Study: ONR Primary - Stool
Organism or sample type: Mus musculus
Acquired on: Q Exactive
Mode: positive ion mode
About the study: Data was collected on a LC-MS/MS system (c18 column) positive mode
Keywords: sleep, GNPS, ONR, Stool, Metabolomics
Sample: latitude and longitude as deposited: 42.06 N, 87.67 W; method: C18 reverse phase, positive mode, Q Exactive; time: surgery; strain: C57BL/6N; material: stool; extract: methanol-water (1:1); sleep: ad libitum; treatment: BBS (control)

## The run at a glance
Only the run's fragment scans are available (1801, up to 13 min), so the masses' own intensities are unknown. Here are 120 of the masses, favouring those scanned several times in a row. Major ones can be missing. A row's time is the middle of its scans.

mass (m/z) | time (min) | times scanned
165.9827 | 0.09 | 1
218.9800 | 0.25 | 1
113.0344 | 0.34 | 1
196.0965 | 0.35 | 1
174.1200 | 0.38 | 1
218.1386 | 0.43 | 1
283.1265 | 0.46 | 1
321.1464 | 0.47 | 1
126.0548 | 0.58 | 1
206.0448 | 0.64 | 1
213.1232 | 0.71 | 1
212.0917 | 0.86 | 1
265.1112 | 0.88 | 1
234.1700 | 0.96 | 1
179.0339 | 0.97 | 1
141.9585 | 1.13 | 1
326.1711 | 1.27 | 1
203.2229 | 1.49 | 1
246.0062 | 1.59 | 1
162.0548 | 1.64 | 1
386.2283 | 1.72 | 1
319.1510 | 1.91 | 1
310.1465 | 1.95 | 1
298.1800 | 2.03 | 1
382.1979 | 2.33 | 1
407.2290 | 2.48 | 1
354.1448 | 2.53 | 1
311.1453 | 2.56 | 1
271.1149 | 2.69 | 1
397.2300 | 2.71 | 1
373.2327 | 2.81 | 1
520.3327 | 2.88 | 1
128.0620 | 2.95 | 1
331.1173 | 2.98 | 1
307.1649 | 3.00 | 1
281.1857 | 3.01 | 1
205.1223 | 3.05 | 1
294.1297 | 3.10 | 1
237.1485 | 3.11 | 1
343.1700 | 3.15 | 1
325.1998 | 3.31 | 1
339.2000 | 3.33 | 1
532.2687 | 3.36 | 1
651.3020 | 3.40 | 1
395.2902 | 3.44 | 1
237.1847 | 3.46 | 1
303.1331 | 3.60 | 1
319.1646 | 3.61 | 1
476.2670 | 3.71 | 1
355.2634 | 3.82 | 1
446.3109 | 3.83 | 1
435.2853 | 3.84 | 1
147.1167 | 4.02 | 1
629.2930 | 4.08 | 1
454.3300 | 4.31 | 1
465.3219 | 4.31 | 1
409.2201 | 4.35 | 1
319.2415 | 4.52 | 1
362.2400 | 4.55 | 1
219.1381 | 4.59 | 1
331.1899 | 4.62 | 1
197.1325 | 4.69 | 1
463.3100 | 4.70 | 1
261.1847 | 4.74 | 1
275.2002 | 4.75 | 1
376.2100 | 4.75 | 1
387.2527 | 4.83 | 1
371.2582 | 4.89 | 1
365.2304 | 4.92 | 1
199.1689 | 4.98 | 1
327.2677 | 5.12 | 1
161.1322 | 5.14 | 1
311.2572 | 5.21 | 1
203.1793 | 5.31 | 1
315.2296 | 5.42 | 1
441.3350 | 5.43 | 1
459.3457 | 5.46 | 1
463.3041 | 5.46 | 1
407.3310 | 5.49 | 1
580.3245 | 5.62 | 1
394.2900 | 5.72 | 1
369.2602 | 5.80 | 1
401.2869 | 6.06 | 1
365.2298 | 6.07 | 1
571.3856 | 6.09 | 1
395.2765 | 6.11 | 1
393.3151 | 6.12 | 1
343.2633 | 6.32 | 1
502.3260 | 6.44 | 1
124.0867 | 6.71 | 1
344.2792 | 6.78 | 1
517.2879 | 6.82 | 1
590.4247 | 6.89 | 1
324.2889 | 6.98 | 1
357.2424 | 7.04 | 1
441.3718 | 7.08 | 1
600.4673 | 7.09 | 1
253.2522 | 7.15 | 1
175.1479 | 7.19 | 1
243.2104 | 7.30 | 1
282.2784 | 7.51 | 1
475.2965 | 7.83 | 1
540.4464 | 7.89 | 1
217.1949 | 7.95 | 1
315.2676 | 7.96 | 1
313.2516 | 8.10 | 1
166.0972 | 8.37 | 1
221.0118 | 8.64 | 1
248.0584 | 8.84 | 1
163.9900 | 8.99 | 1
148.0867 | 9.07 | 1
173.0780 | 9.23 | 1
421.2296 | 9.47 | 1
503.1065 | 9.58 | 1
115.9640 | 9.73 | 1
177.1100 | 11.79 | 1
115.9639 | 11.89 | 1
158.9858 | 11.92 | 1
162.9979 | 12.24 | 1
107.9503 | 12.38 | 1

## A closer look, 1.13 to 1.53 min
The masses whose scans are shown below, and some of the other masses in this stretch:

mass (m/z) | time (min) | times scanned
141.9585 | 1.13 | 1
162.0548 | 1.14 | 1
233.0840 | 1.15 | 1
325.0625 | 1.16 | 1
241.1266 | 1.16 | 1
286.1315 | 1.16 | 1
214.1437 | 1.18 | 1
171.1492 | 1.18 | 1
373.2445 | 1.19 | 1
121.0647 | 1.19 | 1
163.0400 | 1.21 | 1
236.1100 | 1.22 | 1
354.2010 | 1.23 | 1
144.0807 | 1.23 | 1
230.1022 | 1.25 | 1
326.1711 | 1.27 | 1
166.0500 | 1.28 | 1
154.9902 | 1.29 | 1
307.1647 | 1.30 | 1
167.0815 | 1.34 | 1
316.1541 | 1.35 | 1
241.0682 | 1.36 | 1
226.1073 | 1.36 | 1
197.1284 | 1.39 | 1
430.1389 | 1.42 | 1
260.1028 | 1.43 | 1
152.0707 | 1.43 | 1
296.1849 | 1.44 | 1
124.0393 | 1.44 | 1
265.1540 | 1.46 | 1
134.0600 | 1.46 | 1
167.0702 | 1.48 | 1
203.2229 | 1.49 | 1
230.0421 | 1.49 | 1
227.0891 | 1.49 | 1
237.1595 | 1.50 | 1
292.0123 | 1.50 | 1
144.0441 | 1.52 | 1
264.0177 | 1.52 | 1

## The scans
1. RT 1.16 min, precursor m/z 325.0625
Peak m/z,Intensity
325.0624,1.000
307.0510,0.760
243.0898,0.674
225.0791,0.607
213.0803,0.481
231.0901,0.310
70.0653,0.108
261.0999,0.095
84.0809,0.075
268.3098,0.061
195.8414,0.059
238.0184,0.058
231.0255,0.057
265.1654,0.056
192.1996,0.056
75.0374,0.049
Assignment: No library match. Formula: undetermined. Precursor loses H2O to 307.0510. Fragments with one fitting formula: 84.0809 C5H10N+, 70.0653 C4H8N+.

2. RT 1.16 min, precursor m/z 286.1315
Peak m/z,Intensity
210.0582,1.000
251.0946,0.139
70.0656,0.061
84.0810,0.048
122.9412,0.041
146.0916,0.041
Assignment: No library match. Formula: undetermined. Precursor loses H2O + NH3 to 251.0946. Fragments with one fitting formula: 70.0656 C4H8N+.

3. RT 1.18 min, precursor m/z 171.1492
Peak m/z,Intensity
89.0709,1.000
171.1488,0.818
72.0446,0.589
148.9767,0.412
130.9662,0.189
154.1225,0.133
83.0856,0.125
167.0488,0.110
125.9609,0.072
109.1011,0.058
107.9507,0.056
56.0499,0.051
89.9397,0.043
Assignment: Tentatively 3-Cyclohexyl-1,1-dimethylurea, CN(C)C(=O)NC1CCCCC1 (C9H18N2O, [M+H]+).
Assigned peaks: m/z 56.0499 C3H6N+ (C6H13NO lost) | m/z 72.0446 C3H6NO+ (C6H13N lost) | m/z 83.0856 C6H11+ (C3H8N2O lost) | m/z 89.0709 C3H9N2O+ (C6H10 lost) | m/z 109.1011 C8H13+ (CH6N2O lost) | m/z 154.1225 C9H16NO+ (NH3 lost) | m/z 171.1488 C9H19N2O+ precursor
Ranked candidates for C9H18N2O [M+H]+: 3-Cyclohexyl-1,1-dimethylurea, CN(C)C(=O)NC1CCCCC1, p=0.58 | none of these, p=0.42

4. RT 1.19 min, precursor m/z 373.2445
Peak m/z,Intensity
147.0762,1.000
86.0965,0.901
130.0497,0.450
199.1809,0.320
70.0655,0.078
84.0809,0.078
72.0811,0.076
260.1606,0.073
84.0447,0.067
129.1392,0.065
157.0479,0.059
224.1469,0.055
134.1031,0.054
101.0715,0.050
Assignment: Ion C17H33N4O5+, likely [M+H]+ of C17H32N4O5; structure open. Likely class: Polypeptides.
Assigned peaks: m/z 70.0655 C4H8N+ | m/z 72.0811 C4H10N+ | m/z 84.0447 C4H6NO+ | m/z 84.0809 C5H10N+ | m/z 86.0965 C5H12N+ | m/z 101.0715 C4H9N2O+ | m/z 129.1392 C7H17N2+ | m/z 130.0497 C5H8NO3+ | m/z 147.0762 C5H11N2O3+ | m/z 199.1809 C11H23N2O+ (C6H10N2O4 lost) | m/z 260.1606 C11H22N3O4+ (C6H11NO lost)
Ranked candidates for C17H32N4O5 [M+H]+: Leu-Leu-Gln, CC(C)CC(N)C(=O)NC(CC(C)C)C(=O)NC(CCC(N)=O)C(=O)O, p=0.12 | Ile-Ile-Gln, CCC(C)C(N)C(=O)NC(C(=O)NC(CCC(N)=O)C(=O)O)C(C)CC, p=0.09 | Leu-Ile-Gln, CCC(C)C(NC(=O)C(N)CC(C)C)C(=O)NC(CCC(N)=O)C(=O)O, p=0.08 | Ile-Leu-Gln, CCC(C)C(N)C(=O)NC(CC(C)C)C(=O)NC(CCC(N)=O)C(=O)O, p=0.07 | none of these, p=0.64

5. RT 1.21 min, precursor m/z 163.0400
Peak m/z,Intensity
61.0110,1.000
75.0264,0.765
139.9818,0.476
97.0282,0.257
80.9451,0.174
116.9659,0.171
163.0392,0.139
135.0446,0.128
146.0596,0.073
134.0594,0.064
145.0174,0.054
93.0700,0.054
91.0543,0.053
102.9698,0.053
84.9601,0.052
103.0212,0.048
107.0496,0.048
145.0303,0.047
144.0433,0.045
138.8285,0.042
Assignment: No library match. Formula: undetermined. Precursor loses CO to 135.0446. Fragments with one fitting formula: 97.0282 C5H5O2+, 91.0543 C7H7+.

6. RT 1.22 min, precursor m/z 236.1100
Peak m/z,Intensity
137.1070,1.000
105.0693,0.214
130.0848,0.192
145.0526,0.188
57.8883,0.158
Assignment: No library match. Formula: undetermined. Fragments with one fitting formula: 105.0693 C8H9+.

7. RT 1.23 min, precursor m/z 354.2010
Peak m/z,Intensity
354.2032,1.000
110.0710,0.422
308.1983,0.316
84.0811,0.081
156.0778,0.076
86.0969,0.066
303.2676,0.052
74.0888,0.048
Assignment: Ion C17H28N3O5+, likely [M+H]+ of C17H27N3O5; structure open.
Assigned peaks: m/z 84.0811 C5H10N+ | m/z 86.0969 C5H12N+ | m/z 110.0710 C5H8N3+ | m/z 354.2032 C17H28N3O5+ precursor
Ranked candidates for C17H27N3O5 [M+H]+: O=C(O)CCCCCCCCCC(=O)NC(Cc1cnc[nH]1)C(=O)O (in silico), p=0.19 | none of these, p=0.81

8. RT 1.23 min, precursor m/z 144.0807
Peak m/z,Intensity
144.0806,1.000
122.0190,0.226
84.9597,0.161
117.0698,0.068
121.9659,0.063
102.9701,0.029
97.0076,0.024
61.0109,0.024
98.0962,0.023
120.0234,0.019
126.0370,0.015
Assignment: Tentative composition C10H10N+. Another ion of the same compound would help confirm this.

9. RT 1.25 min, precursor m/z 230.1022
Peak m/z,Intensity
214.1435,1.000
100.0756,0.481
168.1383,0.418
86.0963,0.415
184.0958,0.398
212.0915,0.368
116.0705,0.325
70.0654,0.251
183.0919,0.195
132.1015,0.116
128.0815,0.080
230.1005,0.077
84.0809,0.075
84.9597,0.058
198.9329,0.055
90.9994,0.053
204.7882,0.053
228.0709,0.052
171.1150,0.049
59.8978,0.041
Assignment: Ion C10H16NO5+, likely [M+H]+ of C10H15NO5; structure open.
Assigned peaks: m/z 70.0654 C4H8N+ (C6H8O5 lost) | m/z 84.0809 C5H10N+ (C5H6O5 lost) | m/z 86.0963 C5H12N+ (C5H4O5 lost) | m/z 100.0756 C5H10NO+ (C5H6O4 lost) | m/z 116.0705 C5H10NO2+ (C5H6O3 lost) | m/z 132.1015 C6H14NO2+ (C4H2O3 lost) | m/z 184.0958 C9H14NO3+ (CH2O2 lost) | m/z 212.0915 C10H14NO4+ (H2O lost) | m/z 230.1005 C10H16NO5+ precursor
Ranked candidates for C10H15NO5 [M+H]+: 1-(4-carboxybutanoyl)pyrrolidine-2-carboxylic acid, O=C(O)CCCC(=O)N1CCCC1C(=O)O, p=0.12 | CC(CC(=O)O)C(=O)N1CCCC1C(=O)O, p=0.04 | none of these, p=0.84

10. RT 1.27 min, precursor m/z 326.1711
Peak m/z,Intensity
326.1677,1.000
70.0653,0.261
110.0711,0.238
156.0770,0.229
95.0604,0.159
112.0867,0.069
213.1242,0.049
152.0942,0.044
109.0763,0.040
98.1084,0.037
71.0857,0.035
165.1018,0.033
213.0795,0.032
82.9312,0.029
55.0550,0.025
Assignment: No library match. Formula candidates: C15H24N3O5+ 0.21. Fragments with one fitting formula: 165.1018 C9H13N2O+, 156.0770 C6H10N3O2+, 112.0867 C5H10N3+, 110.0711 C5H8N3+, 109.0763 C6H9N2+, 95.0604 C5H7N2+, 71.0857 C5H11+, 70.0653 C4H8N+.

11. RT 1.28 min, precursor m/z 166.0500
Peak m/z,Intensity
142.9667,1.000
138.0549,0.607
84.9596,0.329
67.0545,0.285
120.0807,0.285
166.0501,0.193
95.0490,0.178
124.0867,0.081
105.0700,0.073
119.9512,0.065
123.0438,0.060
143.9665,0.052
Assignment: Tentative composition C8H8NO3+. This spectrum alone may not be enough to confirm it. Some main peaks are unassigned, so the spectrum may be mixed.

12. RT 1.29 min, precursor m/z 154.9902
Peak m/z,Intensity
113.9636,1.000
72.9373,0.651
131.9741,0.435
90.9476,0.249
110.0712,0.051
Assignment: Likely inorganic or metal-containing ion.

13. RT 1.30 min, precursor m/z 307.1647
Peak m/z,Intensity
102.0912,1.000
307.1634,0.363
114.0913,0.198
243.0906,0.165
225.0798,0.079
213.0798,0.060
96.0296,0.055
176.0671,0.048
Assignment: Ion C16H23N2O4+, likely [M+H]+ of C16H22N2O4; structure open. A better scan would help confirm this.
Assigned peaks: m/z 96.0296 CH6NO4+ | m/z 102.0912 C5H12NO+ | m/z 114.0913 C6H12NO+ (C10H11NO3 lost) | m/z 307.1634 C16H23N2O4+ precursor

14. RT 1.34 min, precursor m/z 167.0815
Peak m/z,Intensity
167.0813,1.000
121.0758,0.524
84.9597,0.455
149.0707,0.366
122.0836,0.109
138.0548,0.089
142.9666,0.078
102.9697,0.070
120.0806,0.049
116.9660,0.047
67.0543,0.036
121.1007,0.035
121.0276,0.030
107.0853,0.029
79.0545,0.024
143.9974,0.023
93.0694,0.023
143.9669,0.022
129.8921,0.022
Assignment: Ion C8H11N2O2+, likely [M+H]+ of C8H10N2O2; structure open.
Assigned peaks: m/z 67.0543 C5H7+ (C3H4N2O2 lost) | m/z 79.0545 C6H7+ (C2H4N2O2 lost) | m/z 93.0694 C7H9+ (CH2N2O2 lost) | m/z 121.0276 C7H5O2+ (CH6N2 lost) | m/z 121.0758 C7H9N2+ (CH2O2 lost) | m/z 122.0836 C7H10N2+• | m/z 138.0548 C7H8NO2+ (CH3N lost) | m/z 149.0707 C8H9N2O+ (H2O lost) | m/z 167.0813 C8H11N2O2+ precursor

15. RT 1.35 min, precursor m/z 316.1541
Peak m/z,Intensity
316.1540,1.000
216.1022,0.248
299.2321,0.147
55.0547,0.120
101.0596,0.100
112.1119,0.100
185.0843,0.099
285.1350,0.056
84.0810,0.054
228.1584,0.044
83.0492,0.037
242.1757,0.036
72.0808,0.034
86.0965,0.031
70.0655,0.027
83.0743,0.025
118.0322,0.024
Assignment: Tentative composition C18H22NO4+.
Assigned peaks: m/z 55.0547 C4H7+ | m/z 70.0655 C4H8N+ | m/z 72.0808 C4H10N+ | m/z 83.0492 C5H7O+ | m/z 84.0810 C5H10N+ | m/z 86.0965 C5H12N+ | m/z 101.0596 C5H9O2+ | m/z 112.1119 C7H14N+ | m/z 185.0843 C12H11NO+• | m/z 216.1022 C13H14NO2+ (C5H8O2 lost) | m/z 285.1350 C17H19NO3+• | m/z 316.1540 C18H22NO4+ precursor

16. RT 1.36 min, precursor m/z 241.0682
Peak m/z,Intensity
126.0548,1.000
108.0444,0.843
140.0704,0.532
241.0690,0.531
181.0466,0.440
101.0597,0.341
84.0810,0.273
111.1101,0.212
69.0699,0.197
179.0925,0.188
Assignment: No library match. Formula: undetermined. Precursor loses C2H4O2 to 181.0466. Fragments with one fitting formula: 108.0444 C6H6NO+, 101.0597 C5H9O2+, 69.0699 C5H9+.

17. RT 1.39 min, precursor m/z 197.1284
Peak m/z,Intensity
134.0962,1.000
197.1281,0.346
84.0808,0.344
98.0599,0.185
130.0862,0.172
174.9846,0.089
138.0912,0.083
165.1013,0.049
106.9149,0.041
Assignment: Likely alpha-Amino-1H-pyrrole-1-hexanoic acid, NC(CCCCn1cccc1)C(=O)O (C10H16N2O2, [M+H]+).
Assigned peaks: m/z 84.0808 C5H10N+ (C5H7NO2 lost) | m/z 98.0599 C5H8NO+ (C5H9NO lost) | m/z 130.0862 C6H12NO2+ (*CCCCC(N)C(=O)O) | m/z 134.0962 C9H12N+ (CH5NO2 lost) | m/z 138.0912 C8H12NO+ (C2H5NO lost) | m/z 165.1013 C9H13N2O+ (CH4O lost) | m/z 197.1281 C10H17N2O2+ precursor
Ranked candidates for C10H16N2O2 [M+H]+: alpha-Amino-1H-pyrrole-1-hexanoic acid, NC(CCCCn1cccc1)C(=O)O, p=0.70 | none of these, p=0.30

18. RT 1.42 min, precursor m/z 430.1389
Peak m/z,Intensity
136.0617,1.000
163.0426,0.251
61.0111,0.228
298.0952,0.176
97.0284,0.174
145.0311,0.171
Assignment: Ion C16H24N5O7S+, likely [M+H]+ of C16H23N5O7S; structure open. Likely class: 5'-deoxyribonucleosides.
Assigned peaks: m/z 61.0111 C2H5S+ | m/z 97.0284 C5H5O2+ | m/z 136.0617 C5H6N5+ | m/z 145.0311 C6H9O2S+ | m/z 163.0426 C6H11O3S+ | m/z 298.0952 C10H20NO7S+ (C6H4N4 lost)
Ranked candidates for C16H23N5O7S [M+H]+: CSCC1OC(n2cnc3c(NC4OC(CO)C(O)C4O)ncnc32)C(O)C1O (in silico), p=0.20 | none of these, p=0.80

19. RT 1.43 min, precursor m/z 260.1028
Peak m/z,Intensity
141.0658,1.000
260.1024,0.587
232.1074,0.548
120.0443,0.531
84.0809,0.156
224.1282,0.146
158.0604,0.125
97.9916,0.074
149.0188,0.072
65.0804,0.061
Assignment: Tentative composition C13H14N3O3+.
Assigned peaks: m/z 84.0809 C5H10N+ (C8H4N2O3 lost) | m/z 120.0443 C7H6NO+ (C6H8N2O2 lost) | m/z 141.0658 C6H9N2O2+ (C7H5NO lost) | m/z 158.0604 C10H8NO+ (C3H6N2O2 lost) | m/z 232.1074 C12H14N3O2+ (CO lost) | m/z 260.1024 C13H14N3O3+ precursor

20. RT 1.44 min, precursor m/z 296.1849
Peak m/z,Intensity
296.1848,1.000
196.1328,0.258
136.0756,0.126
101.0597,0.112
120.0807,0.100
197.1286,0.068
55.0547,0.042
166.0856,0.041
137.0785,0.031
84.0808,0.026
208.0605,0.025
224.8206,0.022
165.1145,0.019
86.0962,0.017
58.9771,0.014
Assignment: Tentative composition C16H26NO4+. A better scan would help confirm this.
Assigned peaks: m/z 55.0547 C4H7+ | m/z 84.0808 C5H10N+ | m/z 86.0962 C5H12N+ | m/z 101.0597 C5H9O2+ (C11H17NO2 lost) | m/z 120.0807 C8H10N+ (C8H16O4 lost) | m/z 136.0756 C8H10NO+ (C8H16O3 lost) | m/z 166.0856 C9H12NO2+ (C7H14O2 lost) | m/z 196.1328 C11H18NO2+ (C5H8O2 lost) | m/z 296.1848 C16H26NO4+ precursor

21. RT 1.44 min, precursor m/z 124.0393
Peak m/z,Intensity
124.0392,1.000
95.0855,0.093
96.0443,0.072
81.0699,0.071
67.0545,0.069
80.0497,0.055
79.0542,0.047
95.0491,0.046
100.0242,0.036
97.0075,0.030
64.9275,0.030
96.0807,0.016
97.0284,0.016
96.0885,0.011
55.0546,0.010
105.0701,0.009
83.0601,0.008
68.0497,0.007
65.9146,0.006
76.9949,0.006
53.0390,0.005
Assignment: Ion C6H6NO2+, likely [M+H]+ of C6H5NO2; structure open.

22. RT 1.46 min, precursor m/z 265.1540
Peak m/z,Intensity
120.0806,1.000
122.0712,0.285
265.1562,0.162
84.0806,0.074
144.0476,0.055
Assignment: Likely Phenylalanylvaline, CC(C)C(NC(=O)C(N)Cc1ccccc1)C(=O)O or a close isomer (C14H20N2O3, [M+H]+). Likely class: Carboxylic acids and derivatives.
Assigned peaks: m/z 84.0806 C5H10N+ (C9H11NO3 lost) | m/z 120.0806 C8H10N+ (C6H11NO3 lost) | m/z 265.1562 C14H21N2O3+ precursor

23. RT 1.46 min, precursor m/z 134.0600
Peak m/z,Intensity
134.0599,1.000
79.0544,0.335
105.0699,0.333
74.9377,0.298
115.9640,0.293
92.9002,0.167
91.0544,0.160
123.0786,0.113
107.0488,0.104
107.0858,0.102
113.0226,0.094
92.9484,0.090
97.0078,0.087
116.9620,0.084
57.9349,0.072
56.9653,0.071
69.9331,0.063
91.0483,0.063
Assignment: Tentative composition C8H8NO+.

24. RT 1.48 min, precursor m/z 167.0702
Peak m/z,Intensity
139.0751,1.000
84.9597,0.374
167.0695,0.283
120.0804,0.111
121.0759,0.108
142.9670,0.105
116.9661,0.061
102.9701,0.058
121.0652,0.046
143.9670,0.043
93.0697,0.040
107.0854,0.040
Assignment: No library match. Formula: undetermined. Precursor loses CO to 139.0751. Fragments with one fitting formula: 121.0759 C7H9N2+.

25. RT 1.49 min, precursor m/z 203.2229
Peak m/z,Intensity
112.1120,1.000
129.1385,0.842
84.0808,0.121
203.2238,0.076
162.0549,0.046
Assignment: Tentative composition C10H27N4+. This spectrum alone may not be enough to confirm it. Some main peaks are unassigned, so the spectrum may be mixed.

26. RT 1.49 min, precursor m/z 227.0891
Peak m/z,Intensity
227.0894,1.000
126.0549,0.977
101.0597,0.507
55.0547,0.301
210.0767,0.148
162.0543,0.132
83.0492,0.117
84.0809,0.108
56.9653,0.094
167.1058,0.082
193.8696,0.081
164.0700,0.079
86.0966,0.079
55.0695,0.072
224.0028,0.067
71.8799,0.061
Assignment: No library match. Formula: undetermined. Fragments with one fitting formula: 101.0597 C5H9O2+, 84.0809 C5H10N+, 83.0492 C5H7O+, 55.0547 C4H7+.

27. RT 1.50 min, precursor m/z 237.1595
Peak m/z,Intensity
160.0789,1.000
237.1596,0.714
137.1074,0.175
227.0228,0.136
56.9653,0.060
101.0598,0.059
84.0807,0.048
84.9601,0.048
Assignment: Ion formula C13H21N2O2+; adduct and structure open. A better scan would help confirm this. Some main peaks are unassigned, so the spectrum may be mixed.

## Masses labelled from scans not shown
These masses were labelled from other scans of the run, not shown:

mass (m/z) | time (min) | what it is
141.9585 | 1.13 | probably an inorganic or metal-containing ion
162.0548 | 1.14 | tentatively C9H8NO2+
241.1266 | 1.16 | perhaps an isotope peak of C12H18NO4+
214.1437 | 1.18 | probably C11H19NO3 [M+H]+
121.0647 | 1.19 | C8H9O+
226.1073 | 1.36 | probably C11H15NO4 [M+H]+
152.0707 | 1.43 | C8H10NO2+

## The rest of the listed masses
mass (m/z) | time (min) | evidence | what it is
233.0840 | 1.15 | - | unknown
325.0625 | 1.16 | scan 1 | unknown
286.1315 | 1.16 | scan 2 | unknown
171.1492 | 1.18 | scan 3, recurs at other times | tentatively 3-Cyclohexyl-1,1-dimethylurea, C9H18N2O [M+H]+ (perhaps background, or a peak's tail)
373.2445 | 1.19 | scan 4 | probably C17H32N4O5 [M+H]+
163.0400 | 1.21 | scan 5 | unknown
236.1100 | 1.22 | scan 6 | unknown
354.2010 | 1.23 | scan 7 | probably C17H27N3O5 [M+H]+
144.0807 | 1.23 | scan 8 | tentatively C10H10N+
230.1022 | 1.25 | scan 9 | probably C10H15NO5 [M+H]+
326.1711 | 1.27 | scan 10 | unknown
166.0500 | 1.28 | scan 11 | tentatively C8H8NO3+ (the spectrum may be mixed)
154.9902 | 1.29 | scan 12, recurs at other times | probably an inorganic or metal-containing ion (perhaps background, or a peak's tail)
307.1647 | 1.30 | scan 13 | probably C16H22N2O4 [M+H]+
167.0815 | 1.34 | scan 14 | probably C8H10N2O2 [M+H]+
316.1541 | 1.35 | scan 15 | tentatively C18H22NO4+
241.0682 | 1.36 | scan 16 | unknown
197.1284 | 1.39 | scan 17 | likely alpha-Amino-1H-pyrrole-1-hexanoic acid, C10H16N2O2 [M+H]+
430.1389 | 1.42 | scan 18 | probably C16H23N5O7S [M+H]+
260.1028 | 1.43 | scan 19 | tentatively C13H14N3O3+
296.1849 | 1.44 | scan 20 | tentatively C16H26NO4+
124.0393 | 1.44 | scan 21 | probably C6H5NO2 [M+H]+
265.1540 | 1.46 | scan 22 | likely Phenylalanylvaline or an isomer, C14H20N2O3 [M+H]+
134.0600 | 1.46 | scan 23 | tentatively C8H8NO+
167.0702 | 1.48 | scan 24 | unknown
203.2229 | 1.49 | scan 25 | tentatively C10H27N4+ (the spectrum may be mixed)
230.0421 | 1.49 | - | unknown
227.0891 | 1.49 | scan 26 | unknown
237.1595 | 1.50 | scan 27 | probably C13H21N2O2+ (the spectrum may be mixed)
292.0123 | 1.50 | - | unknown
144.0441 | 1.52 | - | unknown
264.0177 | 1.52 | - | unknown